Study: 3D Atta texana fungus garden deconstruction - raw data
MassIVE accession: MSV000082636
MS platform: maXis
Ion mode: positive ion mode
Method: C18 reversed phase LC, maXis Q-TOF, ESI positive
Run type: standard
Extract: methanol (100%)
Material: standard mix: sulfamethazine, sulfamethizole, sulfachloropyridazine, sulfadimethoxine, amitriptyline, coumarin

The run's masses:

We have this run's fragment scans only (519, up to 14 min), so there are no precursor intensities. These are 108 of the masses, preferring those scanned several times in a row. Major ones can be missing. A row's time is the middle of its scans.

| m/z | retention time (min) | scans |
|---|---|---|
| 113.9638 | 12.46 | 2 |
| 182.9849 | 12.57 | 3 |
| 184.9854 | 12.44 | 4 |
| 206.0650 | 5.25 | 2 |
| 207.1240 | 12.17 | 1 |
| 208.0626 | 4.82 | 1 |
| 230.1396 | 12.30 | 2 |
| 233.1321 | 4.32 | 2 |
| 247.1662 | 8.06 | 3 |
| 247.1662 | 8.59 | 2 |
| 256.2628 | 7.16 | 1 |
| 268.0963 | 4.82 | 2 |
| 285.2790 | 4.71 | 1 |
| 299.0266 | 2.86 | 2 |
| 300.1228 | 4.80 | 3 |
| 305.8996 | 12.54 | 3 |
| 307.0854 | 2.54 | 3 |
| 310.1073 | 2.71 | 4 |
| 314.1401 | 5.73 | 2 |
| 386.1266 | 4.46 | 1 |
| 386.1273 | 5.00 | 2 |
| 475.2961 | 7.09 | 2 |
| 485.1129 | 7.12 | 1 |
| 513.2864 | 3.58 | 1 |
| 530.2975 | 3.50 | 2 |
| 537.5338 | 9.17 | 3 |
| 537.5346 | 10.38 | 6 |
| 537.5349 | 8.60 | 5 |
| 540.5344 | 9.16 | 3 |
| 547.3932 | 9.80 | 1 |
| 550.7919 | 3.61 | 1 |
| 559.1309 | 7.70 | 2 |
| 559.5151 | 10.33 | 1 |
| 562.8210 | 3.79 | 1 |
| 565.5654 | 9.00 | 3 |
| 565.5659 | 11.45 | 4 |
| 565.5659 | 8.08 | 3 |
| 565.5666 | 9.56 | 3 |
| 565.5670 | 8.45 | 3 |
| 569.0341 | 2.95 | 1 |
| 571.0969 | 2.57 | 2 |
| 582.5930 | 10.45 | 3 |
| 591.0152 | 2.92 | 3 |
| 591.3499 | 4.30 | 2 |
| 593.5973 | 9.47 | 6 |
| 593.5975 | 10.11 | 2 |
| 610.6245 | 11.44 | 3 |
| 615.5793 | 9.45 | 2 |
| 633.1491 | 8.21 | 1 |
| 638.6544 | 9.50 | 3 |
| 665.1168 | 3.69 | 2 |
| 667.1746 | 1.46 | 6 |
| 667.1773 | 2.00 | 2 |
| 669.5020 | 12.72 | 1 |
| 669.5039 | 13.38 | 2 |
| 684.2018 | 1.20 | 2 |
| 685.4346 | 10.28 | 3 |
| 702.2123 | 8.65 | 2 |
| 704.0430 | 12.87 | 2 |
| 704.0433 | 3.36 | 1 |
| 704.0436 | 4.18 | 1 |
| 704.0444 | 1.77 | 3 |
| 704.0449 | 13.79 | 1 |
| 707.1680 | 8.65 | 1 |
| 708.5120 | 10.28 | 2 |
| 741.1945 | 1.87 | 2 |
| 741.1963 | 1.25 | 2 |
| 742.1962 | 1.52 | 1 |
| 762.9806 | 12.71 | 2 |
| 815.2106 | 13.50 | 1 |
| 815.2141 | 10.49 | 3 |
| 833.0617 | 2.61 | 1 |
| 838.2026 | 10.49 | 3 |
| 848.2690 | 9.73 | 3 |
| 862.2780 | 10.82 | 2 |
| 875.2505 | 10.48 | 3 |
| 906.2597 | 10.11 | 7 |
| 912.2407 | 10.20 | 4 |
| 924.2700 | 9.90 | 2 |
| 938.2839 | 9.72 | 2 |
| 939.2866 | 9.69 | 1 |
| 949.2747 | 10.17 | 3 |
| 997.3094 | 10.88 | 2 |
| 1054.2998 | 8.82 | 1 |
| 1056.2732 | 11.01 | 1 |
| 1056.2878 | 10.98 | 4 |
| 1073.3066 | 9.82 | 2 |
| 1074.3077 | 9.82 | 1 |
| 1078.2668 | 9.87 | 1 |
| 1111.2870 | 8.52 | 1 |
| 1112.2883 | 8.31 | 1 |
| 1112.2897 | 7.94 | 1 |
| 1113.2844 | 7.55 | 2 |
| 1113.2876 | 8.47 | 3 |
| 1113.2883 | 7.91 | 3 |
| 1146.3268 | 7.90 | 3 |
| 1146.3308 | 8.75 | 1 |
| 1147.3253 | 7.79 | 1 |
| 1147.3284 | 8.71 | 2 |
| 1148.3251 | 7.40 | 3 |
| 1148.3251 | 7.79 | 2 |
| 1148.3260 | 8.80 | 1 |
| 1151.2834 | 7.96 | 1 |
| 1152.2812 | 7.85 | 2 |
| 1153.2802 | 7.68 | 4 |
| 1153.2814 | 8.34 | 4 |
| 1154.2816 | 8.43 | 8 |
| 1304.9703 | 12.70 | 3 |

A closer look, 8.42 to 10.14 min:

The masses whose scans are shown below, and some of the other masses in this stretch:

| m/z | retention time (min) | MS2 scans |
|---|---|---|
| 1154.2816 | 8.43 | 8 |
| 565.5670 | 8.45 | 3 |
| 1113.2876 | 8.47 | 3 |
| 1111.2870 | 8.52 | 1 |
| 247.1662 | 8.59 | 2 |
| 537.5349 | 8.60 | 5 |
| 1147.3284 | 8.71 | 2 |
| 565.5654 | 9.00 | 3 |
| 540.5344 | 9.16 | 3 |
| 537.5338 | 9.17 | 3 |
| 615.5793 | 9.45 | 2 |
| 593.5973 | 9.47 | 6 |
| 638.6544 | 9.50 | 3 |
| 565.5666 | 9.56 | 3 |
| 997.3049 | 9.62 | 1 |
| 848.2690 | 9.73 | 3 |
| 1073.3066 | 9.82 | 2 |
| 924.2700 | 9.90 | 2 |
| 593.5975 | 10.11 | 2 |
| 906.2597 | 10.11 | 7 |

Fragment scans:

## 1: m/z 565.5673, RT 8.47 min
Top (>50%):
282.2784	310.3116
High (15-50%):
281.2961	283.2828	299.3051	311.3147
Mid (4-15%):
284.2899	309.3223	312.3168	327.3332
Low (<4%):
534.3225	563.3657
Ion formula probably C36H73N2O2+. This spectrum alone may not be enough to confirm it.
Assigned peaks: 281.2961 C18H37N2+; 282.2784 C18H36NO+; 299.3051 C18H39N2O+; 310.3116 C20H40NO+
Chance of each structure for C36H72N2O2 [M+H]+: N-[2-(hexadecanoylamino)ethyl]octadecanamide, CCCCCCCCCCCCCCCCCC(=O)NCCNC(=O)CCCCCCCCCCCCCCC, p=0.10; CCCCCCCCCCCCCCCC(=O)NCCN(CC)C(=O)CCCCCCCCCCCCCCC (in silico), p=0.04; something else, p=0.86

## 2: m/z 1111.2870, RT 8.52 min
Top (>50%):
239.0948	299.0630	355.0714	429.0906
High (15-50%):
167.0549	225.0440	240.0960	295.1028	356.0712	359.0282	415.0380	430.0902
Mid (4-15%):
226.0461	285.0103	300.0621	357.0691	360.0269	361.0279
Reads as siloxane background ion.

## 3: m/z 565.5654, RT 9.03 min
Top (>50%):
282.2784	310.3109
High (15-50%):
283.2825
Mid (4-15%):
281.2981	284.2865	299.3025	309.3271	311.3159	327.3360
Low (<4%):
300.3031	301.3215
Likely N-[2-(hexadecanoylamino)ethyl]octadecanamide, CCCCCCCCCCCCCCCCCC(=O)NCCNC(=O)CCCCCCCCCCCCCCC or a close isomer (C36H72N2O2, [M+H]+).
Assigned peaks: 282.2784 C18H36NO+; 309.3271 C20H41N2+; 310.3109 C20H40NO+; 327.3360 C20H43N2O+

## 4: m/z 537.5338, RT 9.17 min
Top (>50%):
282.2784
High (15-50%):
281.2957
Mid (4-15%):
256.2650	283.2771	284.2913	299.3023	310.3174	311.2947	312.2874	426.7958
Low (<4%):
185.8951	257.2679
C34H69N2O2+; most likely C34H68N2O2 as [M+H]+. No structure assigned.
Assigned peaks: 281.2957 C18H37N2+; 282.2784 C18H36NO+; 311.2947 C20H39O2+
Chance of each structure for C34H68N2O2 [M+H]+: N-[2-(hexadecanoylamino)ethyl]hexadecanamide, CCCCCCCCCCCCCCCC(=O)NCCNC(=O)CCCCCCCCCCCCCCC, p=0.31; 2-hexyl-N-[2-(2-hexyldecanoylamino)ethyl]decanamide, CCCCCCCCC(CCCCCC)C(=O)NCCNC(=O)C(CCCCCC)CCCCCCCC, p=0.05; something else, p=0.64

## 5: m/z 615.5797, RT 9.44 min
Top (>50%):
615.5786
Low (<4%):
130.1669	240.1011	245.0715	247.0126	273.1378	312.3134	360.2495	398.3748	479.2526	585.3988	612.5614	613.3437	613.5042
Composition C38H76N2NaO2+; not identified further. This ion alone may not settle the call.

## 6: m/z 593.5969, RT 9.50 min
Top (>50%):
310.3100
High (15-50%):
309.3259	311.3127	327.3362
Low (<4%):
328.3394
Likely CCCCCCCCCCCCCCCCCC(=O)NCCNC(=O)CCCCCCCCCCCCCCCCC or a close isomer (C38H76N2O2, [M+H]+).
Assigned peaks: 309.3259 C20H41N2+; 310.3100 C20H40NO+; 327.3362 C20H43N2O+

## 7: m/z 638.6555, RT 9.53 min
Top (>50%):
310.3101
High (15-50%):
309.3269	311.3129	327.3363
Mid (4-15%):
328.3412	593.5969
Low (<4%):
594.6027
Tentative formulas, best first: C40H84N3O2+ 0.26. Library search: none.

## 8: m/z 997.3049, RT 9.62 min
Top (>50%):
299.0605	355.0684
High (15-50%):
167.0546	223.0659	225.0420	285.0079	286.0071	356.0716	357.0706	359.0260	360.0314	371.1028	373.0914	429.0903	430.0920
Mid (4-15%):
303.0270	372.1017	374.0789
Reads as siloxane background ion.

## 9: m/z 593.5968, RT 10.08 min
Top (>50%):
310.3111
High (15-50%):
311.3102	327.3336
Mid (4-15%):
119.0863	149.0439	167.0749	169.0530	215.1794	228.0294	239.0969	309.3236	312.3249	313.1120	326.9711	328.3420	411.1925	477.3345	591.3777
Ion formula probably C38H77N2O2+. This spectrum alone may not be enough to confirm it.
Assigned peaks: 119.0863 C9H11+; 215.1794 C16H23+; 310.3111 C20H40NO+; 312.3249 C20H42NO+
Chance of each structure for C38H76N2O2 [M+H]+: CCCCCCCCCCCCCCCCCC(=O)NCCNC(=O)CCCCCCCCCCCCCCCCC, p=0.36; something else, p=0.64

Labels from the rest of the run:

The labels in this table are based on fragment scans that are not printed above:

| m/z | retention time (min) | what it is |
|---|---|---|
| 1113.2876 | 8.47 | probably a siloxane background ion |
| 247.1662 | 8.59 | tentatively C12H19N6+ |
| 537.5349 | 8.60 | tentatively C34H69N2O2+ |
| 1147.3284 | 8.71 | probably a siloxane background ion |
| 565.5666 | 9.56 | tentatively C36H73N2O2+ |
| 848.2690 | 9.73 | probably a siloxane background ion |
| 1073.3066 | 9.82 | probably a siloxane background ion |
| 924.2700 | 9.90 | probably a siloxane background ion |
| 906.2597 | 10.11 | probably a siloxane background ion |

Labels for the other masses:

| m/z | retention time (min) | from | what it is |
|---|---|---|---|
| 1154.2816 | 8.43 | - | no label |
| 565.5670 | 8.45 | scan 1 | tentatively C36H73N2O2+ |
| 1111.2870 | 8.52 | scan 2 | probably a siloxane background ion |
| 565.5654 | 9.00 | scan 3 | likely N-[2-(hexadecanoylamino)ethyl]octadecanamide or an isomer, C36H72N2O2 [M+H]+, usually a lab contaminant |
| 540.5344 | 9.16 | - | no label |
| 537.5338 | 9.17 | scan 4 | probably C34H68N2O2 [M+H]+ |
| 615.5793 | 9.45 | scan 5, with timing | probably [M+Na]+ of the molecule that gives 593.5973 (C38H76N2O2), usually a lab contaminant |
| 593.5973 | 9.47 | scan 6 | likely CCCCCCCCCCCCCCCCCC(=O)NCCNC(=O)CCCCCCCCCCCCCCCCC or an isomer, C38H76N2O2 [M+H]+, usually a lab contaminant |
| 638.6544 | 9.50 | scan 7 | no label |
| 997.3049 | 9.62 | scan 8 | probably a siloxane background ion |
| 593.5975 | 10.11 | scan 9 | tentatively C38H77N2O2+ |

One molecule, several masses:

- At 9.47 min, 2 masses probably come from one molecule, likely CCCCCCCCCCCCCCCCCC(=O)NCCNC(=O)CCCCCCCCCCCCCCCCC or an isomer (C38H76N2O2), usually a lab contaminant: 593.5973 [M+H]+ and 615.5793 [M+Na]+.